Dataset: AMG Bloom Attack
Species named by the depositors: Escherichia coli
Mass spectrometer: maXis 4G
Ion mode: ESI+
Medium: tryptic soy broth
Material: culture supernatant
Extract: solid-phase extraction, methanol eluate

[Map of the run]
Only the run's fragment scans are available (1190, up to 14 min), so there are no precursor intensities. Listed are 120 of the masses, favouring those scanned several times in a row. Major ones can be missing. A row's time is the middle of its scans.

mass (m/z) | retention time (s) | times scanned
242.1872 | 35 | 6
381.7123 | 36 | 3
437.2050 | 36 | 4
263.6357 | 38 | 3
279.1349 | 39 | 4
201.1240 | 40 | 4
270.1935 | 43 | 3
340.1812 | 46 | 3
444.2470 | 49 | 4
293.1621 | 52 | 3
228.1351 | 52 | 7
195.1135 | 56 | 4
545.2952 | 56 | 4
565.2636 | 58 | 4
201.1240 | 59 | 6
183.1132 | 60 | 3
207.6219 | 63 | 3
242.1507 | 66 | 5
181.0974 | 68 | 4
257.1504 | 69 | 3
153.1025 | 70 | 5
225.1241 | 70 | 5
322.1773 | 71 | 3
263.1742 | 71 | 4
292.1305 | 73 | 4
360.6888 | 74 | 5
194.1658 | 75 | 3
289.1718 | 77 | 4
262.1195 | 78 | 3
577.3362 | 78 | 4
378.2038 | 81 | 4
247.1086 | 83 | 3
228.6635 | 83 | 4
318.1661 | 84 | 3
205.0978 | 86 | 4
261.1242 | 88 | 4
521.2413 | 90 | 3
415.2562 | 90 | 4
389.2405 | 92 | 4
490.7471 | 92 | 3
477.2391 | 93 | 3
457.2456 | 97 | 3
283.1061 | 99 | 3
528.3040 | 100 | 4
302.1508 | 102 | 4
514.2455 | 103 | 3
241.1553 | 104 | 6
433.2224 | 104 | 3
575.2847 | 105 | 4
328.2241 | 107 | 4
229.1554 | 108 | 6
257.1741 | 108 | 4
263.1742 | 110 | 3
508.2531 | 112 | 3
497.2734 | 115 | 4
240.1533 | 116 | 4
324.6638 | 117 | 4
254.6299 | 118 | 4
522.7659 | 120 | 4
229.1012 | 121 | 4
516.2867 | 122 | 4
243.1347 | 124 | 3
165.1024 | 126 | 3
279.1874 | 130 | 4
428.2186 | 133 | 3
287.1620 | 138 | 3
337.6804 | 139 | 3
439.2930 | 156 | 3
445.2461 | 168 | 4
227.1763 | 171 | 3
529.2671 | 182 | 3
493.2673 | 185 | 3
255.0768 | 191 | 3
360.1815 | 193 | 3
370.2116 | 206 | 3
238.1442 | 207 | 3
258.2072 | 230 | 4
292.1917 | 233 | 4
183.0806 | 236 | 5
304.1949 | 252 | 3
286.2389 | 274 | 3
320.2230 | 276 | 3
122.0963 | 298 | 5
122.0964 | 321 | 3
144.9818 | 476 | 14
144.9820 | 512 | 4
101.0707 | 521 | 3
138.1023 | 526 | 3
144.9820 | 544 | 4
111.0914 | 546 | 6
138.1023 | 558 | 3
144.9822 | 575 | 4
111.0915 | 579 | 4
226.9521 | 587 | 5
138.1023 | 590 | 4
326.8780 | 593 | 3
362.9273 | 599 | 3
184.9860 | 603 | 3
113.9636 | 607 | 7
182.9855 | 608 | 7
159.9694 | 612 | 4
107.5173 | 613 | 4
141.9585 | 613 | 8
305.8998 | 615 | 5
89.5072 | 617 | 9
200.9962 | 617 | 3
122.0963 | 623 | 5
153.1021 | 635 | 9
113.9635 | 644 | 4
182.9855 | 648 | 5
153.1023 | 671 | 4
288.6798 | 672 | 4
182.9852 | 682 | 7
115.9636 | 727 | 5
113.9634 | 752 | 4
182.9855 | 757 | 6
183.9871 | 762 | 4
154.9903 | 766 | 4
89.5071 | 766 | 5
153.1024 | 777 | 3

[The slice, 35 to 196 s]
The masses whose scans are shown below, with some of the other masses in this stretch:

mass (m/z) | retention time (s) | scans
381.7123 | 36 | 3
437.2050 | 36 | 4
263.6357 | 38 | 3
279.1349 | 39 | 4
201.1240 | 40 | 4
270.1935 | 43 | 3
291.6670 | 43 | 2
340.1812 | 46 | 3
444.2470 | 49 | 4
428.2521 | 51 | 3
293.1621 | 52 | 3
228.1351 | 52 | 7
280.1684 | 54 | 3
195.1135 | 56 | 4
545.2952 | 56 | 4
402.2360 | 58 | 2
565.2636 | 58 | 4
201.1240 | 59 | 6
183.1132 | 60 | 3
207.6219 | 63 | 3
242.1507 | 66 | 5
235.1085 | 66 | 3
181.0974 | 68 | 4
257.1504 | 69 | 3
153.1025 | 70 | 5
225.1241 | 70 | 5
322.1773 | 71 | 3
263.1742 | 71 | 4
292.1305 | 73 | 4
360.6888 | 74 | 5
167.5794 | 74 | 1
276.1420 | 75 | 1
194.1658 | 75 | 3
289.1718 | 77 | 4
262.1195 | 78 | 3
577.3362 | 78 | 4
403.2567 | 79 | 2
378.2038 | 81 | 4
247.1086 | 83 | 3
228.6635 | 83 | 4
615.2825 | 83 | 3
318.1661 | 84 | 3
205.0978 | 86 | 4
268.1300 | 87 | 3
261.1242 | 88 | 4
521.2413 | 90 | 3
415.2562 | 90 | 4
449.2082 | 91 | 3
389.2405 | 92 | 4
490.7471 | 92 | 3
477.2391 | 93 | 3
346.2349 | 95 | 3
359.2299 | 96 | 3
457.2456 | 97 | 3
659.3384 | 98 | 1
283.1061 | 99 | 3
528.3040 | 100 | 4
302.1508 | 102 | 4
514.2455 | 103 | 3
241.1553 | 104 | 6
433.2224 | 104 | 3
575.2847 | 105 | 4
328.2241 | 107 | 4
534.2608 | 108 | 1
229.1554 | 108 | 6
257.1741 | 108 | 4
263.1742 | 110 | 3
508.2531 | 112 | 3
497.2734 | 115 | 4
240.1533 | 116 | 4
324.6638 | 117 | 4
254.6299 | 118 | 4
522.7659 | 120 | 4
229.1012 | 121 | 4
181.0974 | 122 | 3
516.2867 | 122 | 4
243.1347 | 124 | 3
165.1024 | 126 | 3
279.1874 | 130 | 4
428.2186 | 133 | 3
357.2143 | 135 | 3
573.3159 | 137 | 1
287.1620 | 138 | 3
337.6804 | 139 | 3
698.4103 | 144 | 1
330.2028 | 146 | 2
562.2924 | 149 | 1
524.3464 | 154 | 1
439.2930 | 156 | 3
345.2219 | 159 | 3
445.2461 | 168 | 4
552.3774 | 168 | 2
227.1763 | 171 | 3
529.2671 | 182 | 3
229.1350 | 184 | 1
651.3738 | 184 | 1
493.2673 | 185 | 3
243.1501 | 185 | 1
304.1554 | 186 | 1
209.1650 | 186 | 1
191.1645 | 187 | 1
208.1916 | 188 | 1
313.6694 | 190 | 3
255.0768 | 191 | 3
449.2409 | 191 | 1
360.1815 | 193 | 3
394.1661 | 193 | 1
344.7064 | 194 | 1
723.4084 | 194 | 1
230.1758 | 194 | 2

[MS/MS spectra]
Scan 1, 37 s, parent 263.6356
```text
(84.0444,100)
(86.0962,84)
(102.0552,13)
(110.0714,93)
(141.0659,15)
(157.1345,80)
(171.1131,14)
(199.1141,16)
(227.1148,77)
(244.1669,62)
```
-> Not annotated.

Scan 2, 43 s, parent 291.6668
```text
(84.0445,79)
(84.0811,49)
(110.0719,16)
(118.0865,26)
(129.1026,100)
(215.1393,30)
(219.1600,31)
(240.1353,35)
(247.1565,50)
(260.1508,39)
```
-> By mass alone: 84.0811 C5H10N+.

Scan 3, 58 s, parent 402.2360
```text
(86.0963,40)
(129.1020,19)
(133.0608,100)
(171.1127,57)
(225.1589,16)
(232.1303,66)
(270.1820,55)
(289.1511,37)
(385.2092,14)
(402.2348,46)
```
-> Likely formula C17H31N5O6 ([M+H]+, ion C17H32N5O6+). Confidence 0.79.
Fragment ions: 402.2348 C17H32N5O6+ precursor; 385.2092 C17H29N4O6+; 289.1511 C11H21N4O5+; 270.1820 C13H24N3O3+; 232.1303 C9H18N3O4+; 225.1589 C12H21N2O2+; 171.1127 C8H15N2O2+; 133.0608 C4H9N2O3+; 129.1020 C6H13N2O+; 86.0963 C5H12N+

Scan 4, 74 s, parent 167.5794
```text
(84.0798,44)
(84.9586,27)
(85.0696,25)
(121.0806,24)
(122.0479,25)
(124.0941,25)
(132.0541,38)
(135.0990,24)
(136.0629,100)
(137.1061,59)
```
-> Unassigned.

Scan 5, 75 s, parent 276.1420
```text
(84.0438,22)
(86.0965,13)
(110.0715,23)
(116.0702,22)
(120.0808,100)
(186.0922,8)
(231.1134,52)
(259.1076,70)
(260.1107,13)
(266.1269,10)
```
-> By mass alone: 116.0702 C5H10NO2+, 86.0965 C5H12N+.

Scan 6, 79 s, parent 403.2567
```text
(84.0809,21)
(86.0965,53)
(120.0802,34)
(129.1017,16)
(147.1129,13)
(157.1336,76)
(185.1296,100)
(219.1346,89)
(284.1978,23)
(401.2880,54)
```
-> Likely formula C18H34N4O6 ([M+H]+, ion C18H35N4O6+). Confidence 0.95. Likely class: Polypeptides.
Fragment ions: 284.1978 C14H26N3O3+; 219.1346 C9H19N2O4+; 185.1296 C9H17N2O2+; 157.1336 C8H17N2O+; 147.1129 C6H15N2O2+; 129.1017 C6H13N2O+; 120.0802 C8H10N+; 86.0965 C5H12N+; 84.0809 C5H10N+

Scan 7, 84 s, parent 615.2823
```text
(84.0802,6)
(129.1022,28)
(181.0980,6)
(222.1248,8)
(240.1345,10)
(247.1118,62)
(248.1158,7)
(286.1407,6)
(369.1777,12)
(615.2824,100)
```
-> Likely formula C26H42N6O9S ([M+H]+, ion C26H43N6O9S+). Confidence 0.95. Likely class: Polypeptides.
Fragment ions: 615.2824 C26H43N6O9S+ precursor; 240.1345 C11H18N3O3+; 181.0980 C9H13N2O2+; 129.1022 C6H13N2O+; 84.0802 C5H10N+
Ranked candidates for C26H42N6O9S [M+H]+: CSCCC(NC(=O)C1CCCN1C(=O)C(CCC(=O)O)NC(=O)C(CCCCN)NC(=O)C1CCC(=O)N1)C(=O)O (in silico): 23%; none of these: 77%

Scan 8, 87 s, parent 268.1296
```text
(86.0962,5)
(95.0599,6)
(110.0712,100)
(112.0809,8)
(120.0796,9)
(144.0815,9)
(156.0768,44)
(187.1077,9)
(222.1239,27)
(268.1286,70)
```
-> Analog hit: a known compound | CCCCC(=O)NC(Cc1c[nH]cn1)C(=O)O | [M+H]+ | delta +27.9949 | +CO. 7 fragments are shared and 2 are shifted. That gives C12H17N3O4 ([M+H]+). Treat the relationship as a lead only.
Fragment ions: 268.1286 C12H18N3O4+ precursor; 222.1239 C11H16N3O2+; 156.0768 C6H10N3O2+; 120.0796 C8H10N+; 110.0712 C5H8N3+; 95.0599 C5H7N2+; 86.0962 C5H12N+

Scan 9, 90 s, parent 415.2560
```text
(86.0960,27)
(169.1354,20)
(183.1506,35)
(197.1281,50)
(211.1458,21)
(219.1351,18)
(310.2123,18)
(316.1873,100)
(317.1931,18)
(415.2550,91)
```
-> Likely formula C19H34N4O6 ([M+H]+, ion C19H35N4O6+). Confidence 0.92.
Fragment ions: 415.2550 C19H35N4O6+ precursor; 316.1873 C14H26N3O5+; 310.2123 C16H28N3O3+; 219.1351 C9H19N2O4+; 211.1458 C11H19N2O2+; 197.1281 C10H17N2O2+; 183.1506 C10H19N2O+; 86.0960 C5H12N+
Ranked candidates for C19H34N4O6 [M+H]+: CC(C)CC(NC(=O)C1CCCN1C(=O)C(N)C(C)C)C(=O)NC(CO)C(=O)O (in silico): 7%; CCC(C)C(NC(=O)C1CCCN1C(=O)C(N)C(C)C)C(=O)NC(CO)C(=O)O (in silico): 5%; none of these: 88%

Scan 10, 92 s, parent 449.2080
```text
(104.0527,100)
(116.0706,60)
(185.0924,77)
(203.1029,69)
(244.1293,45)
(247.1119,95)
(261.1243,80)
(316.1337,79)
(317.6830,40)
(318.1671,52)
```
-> Likely formula C18H32N4O7S ([M+H]+, ion C18H33N4O7S+). Confidence 0.92. Likely class: Carboxylic acids and derivatives.
Fragment ions: 318.1671 C13H24N3O6+; 316.1337 C13H22N3O4S+; 261.1243 C11H21N2O3S+; 247.1119 C10H19N2O3S+; 244.1293 C10H18N3O4+; 203.1029 C8H15N2O4+; 185.0924 C8H13N2O3+; 116.0706 C5H10NO2+; 104.0527 C4H10NS+
Ranked candidates for C18H32N4O7S [M+H]+: CSCCC(NC(=O)C(NC(=O)C(N)C(C)O)C(C)O)C(=O)N1CCCC1C(=O)O: 47%; none of these: 53%

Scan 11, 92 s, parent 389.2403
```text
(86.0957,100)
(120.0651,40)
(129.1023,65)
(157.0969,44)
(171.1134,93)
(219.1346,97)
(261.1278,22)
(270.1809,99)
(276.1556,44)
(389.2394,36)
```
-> Likely formula C17H32N4O6 ([M+H]+, ion C17H33N4O6+). Confidence 0.99. Likely class: Polypeptides.
Fragment ions: 389.2394 C17H33N4O6+ precursor; 276.1556 C11H22N3O5+; 270.1809 C13H24N3O3+; 219.1346 C9H19N2O4+; 171.1134 C8H15N2O2+; 157.0969 C7H13N2O2+; 129.1023 C6H13N2O+; 120.0651 C4H10NO3+; 86.0957 C5H12N+

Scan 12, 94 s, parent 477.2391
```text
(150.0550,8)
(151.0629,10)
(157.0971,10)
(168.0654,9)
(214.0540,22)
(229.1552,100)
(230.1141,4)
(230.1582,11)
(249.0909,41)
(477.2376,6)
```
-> Composition C20H37N4O7S+; not identified further. Confidence 0.95. Likely class: Polypeptides.
Fragment ions: 477.2376 C20H37N4O7S+ precursor; 229.1552 C11H21N2O3+; 214.0540 C9H12NO3S+; 168.0654 C8H10NO3+; 157.0971 C7H13N2O2+; 150.0550 C8H8NO2+

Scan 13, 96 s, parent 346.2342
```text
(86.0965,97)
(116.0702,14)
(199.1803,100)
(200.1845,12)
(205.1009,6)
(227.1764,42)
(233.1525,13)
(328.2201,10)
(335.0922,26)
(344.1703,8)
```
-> Likely formula C16H31N3O5 ([M+H]+, ion C16H32N3O5+). Confidence 0.97. Likely class: Polypeptides.
Fragment ions: 328.2201 C16H30N3O4+; 233.1525 C15H21O2+; 227.1764 C12H23N2O2+; 199.1803 C11H23N2O+; 116.0702 C5H10NO2+; 86.0965 C5H12N+

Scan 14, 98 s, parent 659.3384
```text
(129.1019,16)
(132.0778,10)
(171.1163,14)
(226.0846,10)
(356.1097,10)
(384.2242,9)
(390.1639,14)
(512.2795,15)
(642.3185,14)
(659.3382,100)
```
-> No confident match or formula.

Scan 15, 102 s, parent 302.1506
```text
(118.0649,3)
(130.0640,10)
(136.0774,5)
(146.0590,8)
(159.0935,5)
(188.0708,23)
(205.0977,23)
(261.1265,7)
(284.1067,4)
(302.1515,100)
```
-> Composition C16H20N3O3+; not identified further. Confidence 0.99. Likely class: Carboxylic acids and derivatives.
Fragment ions: 302.1515 C16H20N3O3+ precursor; 205.0977 C11H13N2O2+; 188.0708 C11H10NO2+; 146.0590 C9H8NO+; 130.0640 C9H8N+; 118.0649 C8H8N+

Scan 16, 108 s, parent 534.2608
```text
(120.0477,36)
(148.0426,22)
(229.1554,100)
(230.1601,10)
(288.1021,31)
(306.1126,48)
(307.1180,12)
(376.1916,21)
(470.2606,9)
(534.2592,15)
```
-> Likely formula C22H39N5O8S ([M+H]+, ion C22H40N5O8S+). Confidence 0.98. Likely class: Polypeptides.
Fragment ions: 534.2592 C22H40N5O8S+ precursor; 306.1126 C11H20N3O5S+; 229.1554 C11H21N2O3+; 148.0426 C5H10NO2S+; 120.0477 C4H10NOS+

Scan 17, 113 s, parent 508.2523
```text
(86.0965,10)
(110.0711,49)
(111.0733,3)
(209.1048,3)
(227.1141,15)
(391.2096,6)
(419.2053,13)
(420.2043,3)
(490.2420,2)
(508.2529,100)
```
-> Likely formula C22H33N7O7 ([M+H]+, ion C22H34N7O7+). Confidence 0.93. Likely class: Polypeptides.
Fragment ions: 508.2529 C22H34N7O7+ precursor; 490.2420 C22H32N7O6+; 419.2053 C19H27N6O5+; 391.2096 C18H27N6O4+; 110.0711 C5H8N3+; 86.0965 C5H12N+
Ranked candidates for C22H33N7O7 [M+H]+: CCC(C)C(NC(=O)CNC(=O)C1CCC(=O)N1)C(=O)NC(Cc1cnc[nH]1)C(=O)NC(C)C(=O)O (in silico): 21%; none of these: 79%

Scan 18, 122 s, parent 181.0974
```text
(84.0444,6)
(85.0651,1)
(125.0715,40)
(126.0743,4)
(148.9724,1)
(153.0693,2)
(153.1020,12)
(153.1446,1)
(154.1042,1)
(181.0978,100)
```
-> Composition C9H13N2O2+; not identified further. May be an in-source fragment. Confidence 1.00.
Fragment ions: 181.0978 C9H13N2O2+ precursor; 153.1020 C8H13N2O+; 125.0715 C6H9N2O+; 84.0444 C4H6NO+

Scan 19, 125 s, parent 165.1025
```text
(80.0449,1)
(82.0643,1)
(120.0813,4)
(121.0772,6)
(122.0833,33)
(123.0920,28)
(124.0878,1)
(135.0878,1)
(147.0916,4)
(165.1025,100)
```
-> Likely formula C9H12N2O ([M+H]+, ion C9H13N2O+). Confidence 0.98. Likely class: Diazines.
Fragment ions: 165.1025 C9H13N2O+ precursor; 147.0916 C9H11N2+; 123.0920 C7H11N2+; 121.0772 C7H9N2+; 120.0813 C8H10N+

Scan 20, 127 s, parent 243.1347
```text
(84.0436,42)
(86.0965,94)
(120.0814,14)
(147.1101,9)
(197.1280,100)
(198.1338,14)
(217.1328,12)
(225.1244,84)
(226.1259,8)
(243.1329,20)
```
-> Likely formula C11H18N2O4 ([M+H]+, ion C11H19N2O4+). Confidence 0.97. Likely class: Carboxylic acids and derivatives.
Fragment ions: 243.1329 C11H19N2O4+ precursor; 225.1244 C11H17N2O3+; 197.1280 C10H17N2O2+; 120.0814 C8H10N+; 86.0965 C5H12N+; 84.0436 C4H6NO+
Ranked candidates for C11H18N2O4 [M+H]+: CC(C)CC1NC(=O)C(CCC(=O)O)NC1=O: 38%; Pyroglutamylleucine, CC(C)CC(NC(=O)C1CCC(=O)N1)C(=O)O: 6%; 3-(5-butan-2-yl-3,6-dioxopiperazin-2-yl)propanoic acid, CCC(C)C1NC(=O)C(CCC(=O)O)NC1=O: 6%; none of these: 50%

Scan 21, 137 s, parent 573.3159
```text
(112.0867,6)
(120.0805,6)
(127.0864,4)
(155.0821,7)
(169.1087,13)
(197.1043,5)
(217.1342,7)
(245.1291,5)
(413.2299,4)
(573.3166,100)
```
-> [M+H]+ of C27H40N8O6; a weak lead is NC(N)=NCCCC(N)C(=O)NCC(=O)N1CCCC1C(=O)NC(Cc1ccccc1)C(=O)N1CCCC1C(=O)O or something close to it. Confidence 0.51. Likely class: Polypeptides.
Fragment ions: 573.3166 C27H41N8O6+ precursor; 217.1342 C13H17N2O+; 197.1043 C8H13N4O2+; 169.1087 C7H13N4O+; 155.0821 C7H11N2O2+; 127.0864 C6H11N2O+; 120.0805 C8H10N+; 112.0867 C5H10N3+
Ranked candidates for C27H40N8O6 [M+H]+: NC(N)=NCCCC(N)C(=O)NCC(=O)N1CCCC1C(=O)NC(Cc1ccccc1)C(=O)N1CCCC1C(=O)O: 14%; none of these: 86%

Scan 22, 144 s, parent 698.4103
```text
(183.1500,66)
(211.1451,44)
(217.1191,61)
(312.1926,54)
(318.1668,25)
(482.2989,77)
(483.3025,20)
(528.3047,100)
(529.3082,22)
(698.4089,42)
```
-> Likely formula C32H55N7O10 ([M+H]+, ion C32H56N7O10+). Confidence 0.98.
Fragment ions: 211.1451 C11H19N2O2+; 183.1500 C10H19N2O+

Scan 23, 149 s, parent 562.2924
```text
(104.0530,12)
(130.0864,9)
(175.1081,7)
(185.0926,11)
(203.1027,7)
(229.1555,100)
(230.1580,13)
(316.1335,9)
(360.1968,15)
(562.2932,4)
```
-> Likely formula C24H43N5O8S ([M+H]+, ion C24H44N5O8S+). Confidence 0.91.
Fragment ions: 562.2932 C24H44N5O8S+ precursor; 316.1335 C13H22N3O4S+; 229.1555 C11H21N2O3+; 203.1027 C8H15N2O4+; 185.0926 C8H13N2O3+; 175.1081 C7H15N2O3+; 130.0864 C6H12NO2+; 104.0530 C4H10NS+

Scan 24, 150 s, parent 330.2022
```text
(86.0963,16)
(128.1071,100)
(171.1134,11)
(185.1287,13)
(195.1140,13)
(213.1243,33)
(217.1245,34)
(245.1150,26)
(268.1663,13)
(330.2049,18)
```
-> Likely formula C15H27N3O5 ([M+H]+, ion C15H28N3O5+). Confidence 0.95.
Fragment ions: 330.2049 C15H28N3O5+ precursor; 268.1663 C13H22N3O3+; 245.1150 C10H17N2O5+; 217.1245 C14H17O2+; 213.1243 C10H17N2O3+; 195.1140 C10H15N2O2+; 185.1287 C9H17N2O2+; 171.1134 C8H15N2O2+; 128.1071 C7H14NO+; 86.0963 C5H12N+

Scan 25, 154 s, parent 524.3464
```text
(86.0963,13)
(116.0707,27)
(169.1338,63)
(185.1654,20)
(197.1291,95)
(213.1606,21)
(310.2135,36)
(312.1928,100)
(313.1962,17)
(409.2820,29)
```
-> Likely formula C26H45N5O6 ([M+H]+, ion C26H46N5O6+). Confidence 0.97. Likely class: Polypeptides.
Fragment ions: 409.2820 C21H37N4O4+; 312.1928 C15H26N3O4+; 310.2135 C16H28N3O3+; 213.1606 C11H21N2O2+; 197.1291 C10H17N2O2+; 185.1654 C10H21N2O+; 169.1338 C9H17N2O+; 116.0707 C5H10NO2+; 86.0963 C5H12N+
Ranked candidates for C26H45N5O6 [M+H]+: CC(C)CC(NC(=O)C(N)C(C)C)C(=O)N1CCCC1C(=O)NC(C(=O)N1CCCC1C(=O)O)C(C)C: 45%; CCC(C)C(NC(=O)C(N)C(C)C)C(=O)N1CCCC1C(=O)NC(C(=O)N1CCCC1C(=O)O)C(C)C (in silico): 5%; none of these: 50%

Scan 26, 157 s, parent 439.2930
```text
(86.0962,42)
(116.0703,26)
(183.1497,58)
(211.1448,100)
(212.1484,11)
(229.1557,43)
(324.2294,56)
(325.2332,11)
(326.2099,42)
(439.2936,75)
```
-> Likely formula C22H38N4O5 ([M+H]+, ion C22H39N4O5+). Confidence 0.97. Likely class: Polypeptides.
Fragment ions: 439.2936 C22H39N4O5+ precursor; 324.2294 C17H30N3O3+; 229.1557 C11H21N2O3+; 211.1448 C11H19N2O2+; 183.1497 C10H19N2O+; 116.0703 C5H10NO2+; 86.0962 C5H12N+
Ranked candidates for C22H38N4O5 [M+H]+: CC(C)CC(N)C(=O)N1CCCC1C(=O)NC(CC(C)C)C(=O)N1CCCC1C(=O)O (in silico): 7%; CCC(C)C(N)C(=O)N1CCCC1C(=O)NC(CC(C)C)C(=O)N1CCCC1C(=O)O (in silico): 4%; CCC(C)C(NC(=O)C1CCCN1C(=O)C(N)CC(C)C)C(=O)N1CCCC1C(=O)O (in silico): 3%; none of these: 86%

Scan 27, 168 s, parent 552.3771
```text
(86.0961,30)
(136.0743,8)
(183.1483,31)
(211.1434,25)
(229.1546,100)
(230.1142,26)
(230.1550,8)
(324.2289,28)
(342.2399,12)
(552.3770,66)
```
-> Likely formula C28H49N5O6 ([M+H]+, ion C28H50N5O6+). Confidence 0.92.
Fragment ions: 552.3770 C28H50N5O6+ precursor; 324.2289 C17H30N3O3+; 230.1142 C9H16N3O4+; 229.1546 C11H21N2O3+; 211.1434 C11H19N2O2+; 183.1483 C10H19N2O+; 86.0961 C5H12N+
Ranked candidates for C28H49N5O6 [M+H]+: CCC(C)C(N)C(=O)N1CCCC1C(=O)NC(C(=O)N1CCCC1C(=O)NC(C(=O)O)C(C)CC)C(C)CC (in silico): 16%; CC(C)CC(N)C(=O)N1CCCC1C(=O)NC(CC(C)C)C(=O)N1CCCC1C(=O)NC(CC(C)C)C(=O)O: 7%; none of these: 77%

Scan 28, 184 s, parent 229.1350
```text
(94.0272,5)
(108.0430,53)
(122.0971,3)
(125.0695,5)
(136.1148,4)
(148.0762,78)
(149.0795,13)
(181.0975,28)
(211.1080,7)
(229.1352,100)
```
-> Likely formula C14H16N2O ([M+H]+, ion C14H17N2O+). This scan alone may not settle the call. Confidence 0.71.
Fragment ions: 229.1352 C14H17N2O+ precursor; 148.0762 C9H10NO+; 125.0695 C6H9N2O+; 122.0971 C8H12N+; 108.0430 C6H6NO+; 94.0272 C5H4NO+

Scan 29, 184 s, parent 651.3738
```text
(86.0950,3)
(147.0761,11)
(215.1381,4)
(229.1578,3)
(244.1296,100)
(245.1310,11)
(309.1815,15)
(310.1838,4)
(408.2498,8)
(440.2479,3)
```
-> Likely formula C31H50N6O9 ([M+H]+, ion C31H51N6O9+). Confidence 0.91.
Fragment ions: 244.1296 C10H18N3O4+; 147.0761 C5H11N2O3+

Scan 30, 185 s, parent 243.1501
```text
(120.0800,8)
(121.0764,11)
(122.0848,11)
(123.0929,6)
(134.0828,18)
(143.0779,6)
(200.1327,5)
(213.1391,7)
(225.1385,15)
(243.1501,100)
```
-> Likely formula C15H18N2O ([M+H]+, ion C15H19N2O+). Confidence 0.76.
Fragment ions: 243.1501 C15H19N2O+ precursor; 225.1385 C15H17N2+; 213.1391 C14H17N2+; 123.0929 C7H11N2+; 121.0764 C7H9N2+; 120.0800 C8H10N+

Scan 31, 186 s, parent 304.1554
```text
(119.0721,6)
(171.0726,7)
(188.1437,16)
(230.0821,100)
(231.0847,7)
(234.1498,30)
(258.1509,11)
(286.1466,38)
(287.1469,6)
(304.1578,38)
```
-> Likely formula C17H21NO4 ([M+H]+, ion C17H22NO4+). Confidence 0.83.
Fragment ions: 304.1578 C17H22NO4+ precursor; 286.1466 C17H20NO3+; 258.1509 C16H20NO2+; 234.1498 C14H20NO2+; 230.0821 C13H12NO3+; 188.1437 C13H18N+

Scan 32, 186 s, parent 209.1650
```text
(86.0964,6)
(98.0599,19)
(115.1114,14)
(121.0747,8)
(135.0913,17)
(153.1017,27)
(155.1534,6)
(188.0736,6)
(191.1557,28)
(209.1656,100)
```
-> Likely formula C12H20N2O ([M+H]+, ion C12H21N2O+). Confidence 0.82.
Fragment ions: 209.1656 C12H21N2O+ precursor; 191.1557 C12H19N2+; 155.1534 C9H19N2+; 153.1017 C8H13N2O+; 135.0913 C8H11N2+; 121.0747 C7H9N2+; 115.1114 C7H15O+; 98.0599 C5H8NO+; 86.0964 C5H12N+
Ranked candidates for C12H20N2O [M+H]+: 1-(4-aminophenyl)-2-(butan-2-ylamino)ethanol, CCC(C)NCC(O)c1ccc(N)cc1: 10%; none of these: 90%

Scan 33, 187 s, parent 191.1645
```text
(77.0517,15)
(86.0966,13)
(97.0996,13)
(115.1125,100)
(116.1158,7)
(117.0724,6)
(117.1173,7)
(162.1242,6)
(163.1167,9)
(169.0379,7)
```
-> No confident match or formula.

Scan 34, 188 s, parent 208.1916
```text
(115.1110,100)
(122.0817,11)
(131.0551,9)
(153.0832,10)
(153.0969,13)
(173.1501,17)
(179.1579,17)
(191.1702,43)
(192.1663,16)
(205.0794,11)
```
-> Composition C10H26NO3+; not identified further. This scan alone may not settle the call. Some main peaks are unassigned, so the spectrum may be mixed.

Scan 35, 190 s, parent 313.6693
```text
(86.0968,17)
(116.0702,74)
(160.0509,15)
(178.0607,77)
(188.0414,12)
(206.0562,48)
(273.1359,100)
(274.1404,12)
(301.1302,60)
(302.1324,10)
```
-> By mass alone: 86.0968 C5H12N+.

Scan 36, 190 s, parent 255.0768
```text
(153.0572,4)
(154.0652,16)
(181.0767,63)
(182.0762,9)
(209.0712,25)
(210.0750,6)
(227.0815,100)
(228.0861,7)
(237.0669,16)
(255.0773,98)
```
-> Composition C14H11N2O3+; not identified further. Confidence 1.00.
Fragment ions: 255.0773 C14H11N2O3+ precursor; 237.0669 C14H9N2O2+; 227.0815 C13H11N2O2+; 209.0712 C13H9N2O+; 181.0767 C12H9N2+; 154.0652 C11H8N+

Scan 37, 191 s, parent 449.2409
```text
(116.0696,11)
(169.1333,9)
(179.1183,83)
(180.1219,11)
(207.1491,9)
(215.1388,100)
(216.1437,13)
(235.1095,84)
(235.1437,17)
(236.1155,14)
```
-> Likely formula C22H32N4O6 ([M+H]+, ion C22H33N4O6+). Confidence 0.78.
Fragment ions: 235.1437 C13H19N2O2+; 215.1388 C10H19N2O3+; 207.1491 C12H19N2O+; 179.1183 C10H15N2O+; 169.1333 C9H17N2O+; 116.0696 C5H10NO2+

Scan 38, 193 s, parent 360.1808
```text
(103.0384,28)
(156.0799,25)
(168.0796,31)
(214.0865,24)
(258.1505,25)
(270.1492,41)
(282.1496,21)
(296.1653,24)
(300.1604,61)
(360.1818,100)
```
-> Best ion formula, uncertain: C20H26NO5+. This scan alone may not settle the call. Confidence 0.80.
Fragment ions: 360.1818 C20H26NO5+ precursor; 300.1604 C18H22NO3+; 296.1653 C19H22NO2+; 282.1496 C18H20NO2+; 270.1492 C17H20NO2+; 258.1505 C16H20NO2+; 214.0865 C13H12NO2+; 168.0796 C12H10N+; 156.0799 C11H10N+; 103.0384 C4H7O3+

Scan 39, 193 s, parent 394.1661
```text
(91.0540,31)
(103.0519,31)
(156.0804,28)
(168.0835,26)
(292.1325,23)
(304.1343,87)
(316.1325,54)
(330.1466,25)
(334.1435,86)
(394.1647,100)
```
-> Best ion formula, uncertain: C23H24NO5+. Confidence 0.68.
Fragment ions: 394.1647 C23H24NO5+ precursor; 334.1435 C21H20NO3+; 330.1466 C22H20NO2+; 316.1325 C21H18NO2+; 304.1343 C20H18NO2+; 292.1325 C19H18NO2+; 156.0804 C11H10N+; 91.0540 C7H7+

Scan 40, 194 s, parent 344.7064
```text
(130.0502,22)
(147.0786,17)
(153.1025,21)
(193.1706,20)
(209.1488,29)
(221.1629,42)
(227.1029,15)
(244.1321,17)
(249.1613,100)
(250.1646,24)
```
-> Not annotated.

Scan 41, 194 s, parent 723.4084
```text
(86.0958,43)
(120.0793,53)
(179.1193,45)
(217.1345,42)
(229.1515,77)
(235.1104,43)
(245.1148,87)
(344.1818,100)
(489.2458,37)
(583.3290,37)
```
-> By mass alone: 86.0958 C5H12N+.

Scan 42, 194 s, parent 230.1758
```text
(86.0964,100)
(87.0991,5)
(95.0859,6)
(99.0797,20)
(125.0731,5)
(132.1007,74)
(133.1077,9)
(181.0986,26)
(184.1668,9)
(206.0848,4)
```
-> Likely formula C12H23NO3 ([M+H]+, ion C12H24NO3+). Confidence 0.93. Likely class: Carboxylic acids and derivatives. This scan alone may not settle the call.
Fragment ions: 132.1007 C6H14NO2+; 99.0797 C6H11O+; 95.0859 C7H11+; 86.0964 C5H12N+

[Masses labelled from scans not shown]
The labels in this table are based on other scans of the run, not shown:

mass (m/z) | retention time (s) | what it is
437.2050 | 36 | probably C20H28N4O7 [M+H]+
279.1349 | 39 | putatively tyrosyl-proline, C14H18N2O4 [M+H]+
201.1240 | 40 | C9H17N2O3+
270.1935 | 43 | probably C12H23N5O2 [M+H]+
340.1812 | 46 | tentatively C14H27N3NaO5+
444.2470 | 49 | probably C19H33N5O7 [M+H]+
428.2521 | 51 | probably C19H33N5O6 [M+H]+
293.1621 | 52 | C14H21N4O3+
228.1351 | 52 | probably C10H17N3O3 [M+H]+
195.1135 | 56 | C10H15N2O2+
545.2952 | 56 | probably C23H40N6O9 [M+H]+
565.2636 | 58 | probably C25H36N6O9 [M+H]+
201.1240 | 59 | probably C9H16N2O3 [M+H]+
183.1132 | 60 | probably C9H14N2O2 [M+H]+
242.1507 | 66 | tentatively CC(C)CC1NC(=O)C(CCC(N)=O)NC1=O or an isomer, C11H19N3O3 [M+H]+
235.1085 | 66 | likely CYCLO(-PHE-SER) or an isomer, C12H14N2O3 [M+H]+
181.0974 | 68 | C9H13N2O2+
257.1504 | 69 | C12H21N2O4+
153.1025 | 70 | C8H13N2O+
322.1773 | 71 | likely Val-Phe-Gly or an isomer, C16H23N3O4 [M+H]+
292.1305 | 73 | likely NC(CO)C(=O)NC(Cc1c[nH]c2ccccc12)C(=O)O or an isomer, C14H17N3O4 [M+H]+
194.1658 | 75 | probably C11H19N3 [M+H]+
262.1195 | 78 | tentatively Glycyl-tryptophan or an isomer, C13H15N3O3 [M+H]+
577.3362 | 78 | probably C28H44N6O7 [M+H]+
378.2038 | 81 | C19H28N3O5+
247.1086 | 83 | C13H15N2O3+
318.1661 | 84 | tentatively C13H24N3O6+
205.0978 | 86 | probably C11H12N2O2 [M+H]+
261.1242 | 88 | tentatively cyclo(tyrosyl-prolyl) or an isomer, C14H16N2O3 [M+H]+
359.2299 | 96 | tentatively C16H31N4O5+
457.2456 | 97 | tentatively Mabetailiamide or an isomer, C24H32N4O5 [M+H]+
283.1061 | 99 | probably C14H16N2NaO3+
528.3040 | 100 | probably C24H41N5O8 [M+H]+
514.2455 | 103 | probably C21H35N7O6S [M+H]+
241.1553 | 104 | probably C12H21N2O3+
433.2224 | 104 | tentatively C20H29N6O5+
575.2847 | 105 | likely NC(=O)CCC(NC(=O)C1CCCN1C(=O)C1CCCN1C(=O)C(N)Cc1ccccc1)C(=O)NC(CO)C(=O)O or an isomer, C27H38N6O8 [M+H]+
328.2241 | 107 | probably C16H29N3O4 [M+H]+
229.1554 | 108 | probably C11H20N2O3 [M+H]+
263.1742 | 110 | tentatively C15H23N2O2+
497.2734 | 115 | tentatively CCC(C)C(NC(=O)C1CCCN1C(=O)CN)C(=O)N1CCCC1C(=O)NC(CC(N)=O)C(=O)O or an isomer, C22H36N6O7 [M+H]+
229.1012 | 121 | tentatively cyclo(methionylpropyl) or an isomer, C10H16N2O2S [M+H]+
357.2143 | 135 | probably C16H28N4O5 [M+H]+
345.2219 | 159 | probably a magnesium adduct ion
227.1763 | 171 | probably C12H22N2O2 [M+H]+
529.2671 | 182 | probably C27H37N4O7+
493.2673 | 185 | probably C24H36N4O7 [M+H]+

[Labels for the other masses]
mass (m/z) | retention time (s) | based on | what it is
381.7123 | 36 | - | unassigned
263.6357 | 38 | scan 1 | unassigned
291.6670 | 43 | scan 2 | unassigned
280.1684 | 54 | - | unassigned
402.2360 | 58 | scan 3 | probably C17H31N5O6 [M+H]+
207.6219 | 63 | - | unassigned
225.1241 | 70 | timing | probably [M+H-NH3]+ of the molecule that gives 242.1507 (tentatively CC(C)CC1NC(=O)C(CCC(N)=O)NC1=O or an isomer)
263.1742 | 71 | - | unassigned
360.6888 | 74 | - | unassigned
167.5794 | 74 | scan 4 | unassigned
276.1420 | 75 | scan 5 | unassigned
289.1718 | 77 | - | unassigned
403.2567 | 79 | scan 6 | probably C18H34N4O6 [M+H]+
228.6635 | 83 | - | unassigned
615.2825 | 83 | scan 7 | probably C26H42N6O9S [M+H]+
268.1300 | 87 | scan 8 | probably C12H17N3O4 [M+H]+
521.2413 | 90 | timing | probably [2M+H]+ of the molecule that gives 261.1242 (tentatively cyclo(tyrosyl-prolyl) or an isomer)
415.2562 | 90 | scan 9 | probably C19H34N4O6 [M+H]+
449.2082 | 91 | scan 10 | probably C18H32N4O7S [M+H]+
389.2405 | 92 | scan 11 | probably C17H32N4O6 [M+H]+
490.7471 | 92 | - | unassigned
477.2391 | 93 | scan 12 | C20H37N4O7S+
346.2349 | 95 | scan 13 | probably C16H31N3O5 [M+H]+
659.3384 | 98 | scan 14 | unassigned
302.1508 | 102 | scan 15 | C16H20N3O3+
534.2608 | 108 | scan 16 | probably C22H39N5O8S [M+H]+
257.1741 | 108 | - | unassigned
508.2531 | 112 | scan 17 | probably C22H33N7O7 [M+H]+
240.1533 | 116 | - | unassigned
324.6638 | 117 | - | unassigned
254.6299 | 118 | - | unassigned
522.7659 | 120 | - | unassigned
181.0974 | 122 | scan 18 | C9H13N2O2+
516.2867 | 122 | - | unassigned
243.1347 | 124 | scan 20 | probably C11H18N2O4 [M+H]+
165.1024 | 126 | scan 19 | probably C9H12N2O [M+H]+
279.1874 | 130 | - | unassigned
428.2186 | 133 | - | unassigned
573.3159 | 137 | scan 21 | tentatively NC(N)=NCCCC(N)C(=O)NCC(=O)N1CCCC1C(=O)NC(Cc1ccccc1)C(=O)N1CCCC1C(=O)O or an isomer, C27H40N8O6 [M+H]+
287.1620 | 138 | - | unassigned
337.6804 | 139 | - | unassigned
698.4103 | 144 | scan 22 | probably C32H55N7O10 [M+H]+
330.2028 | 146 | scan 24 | probably C15H27N3O5 [M+H]+
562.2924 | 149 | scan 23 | probably C24H43N5O8S [M+H]+
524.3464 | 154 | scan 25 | probably C26H45N5O6 [M+H]+
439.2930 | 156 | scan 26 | probably C22H38N4O5 [M+H]+
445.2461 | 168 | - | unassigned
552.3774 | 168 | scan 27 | probably C28H49N5O6 [M+H]+
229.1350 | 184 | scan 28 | probably C14H16N2O [M+H]+
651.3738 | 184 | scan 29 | probably C31H50N6O9 [M+H]+
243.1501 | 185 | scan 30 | probably C15H18N2O [M+H]+
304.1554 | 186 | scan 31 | probably C17H21NO4 [M+H]+
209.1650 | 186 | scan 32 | probably C12H20N2O [M+H]+
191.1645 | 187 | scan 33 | unassigned
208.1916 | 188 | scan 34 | probably C10H26NO3+ (the spectrum may be mixed)
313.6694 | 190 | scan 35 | unassigned
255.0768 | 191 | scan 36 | C14H11N2O3+
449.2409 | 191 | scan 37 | probably C22H32N4O6 [M+H]+
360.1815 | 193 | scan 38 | tentatively C20H26NO5+
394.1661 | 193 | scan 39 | tentatively C23H24NO5+
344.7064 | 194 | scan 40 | unassigned
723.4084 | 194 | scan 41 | unassigned
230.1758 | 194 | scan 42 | probably C12H23NO3 [M+H]+

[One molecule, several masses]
- At 66 s, 2 masses probably come from one molecule, tentatively CC(C)CC1NC(=O)C(CCC(N)=O)NC1=O or an isomer (C11H19N3O3): 242.1507 [M+H]+ and 225.1241 [M+H-NH3]+.
- At 88 s, 2 masses probably come from one molecule, tentatively cyclo(tyrosyl-prolyl) or an isomer (C14H16N2O3): 261.1242 [M+H]+ and 521.2413 [2M+H]+.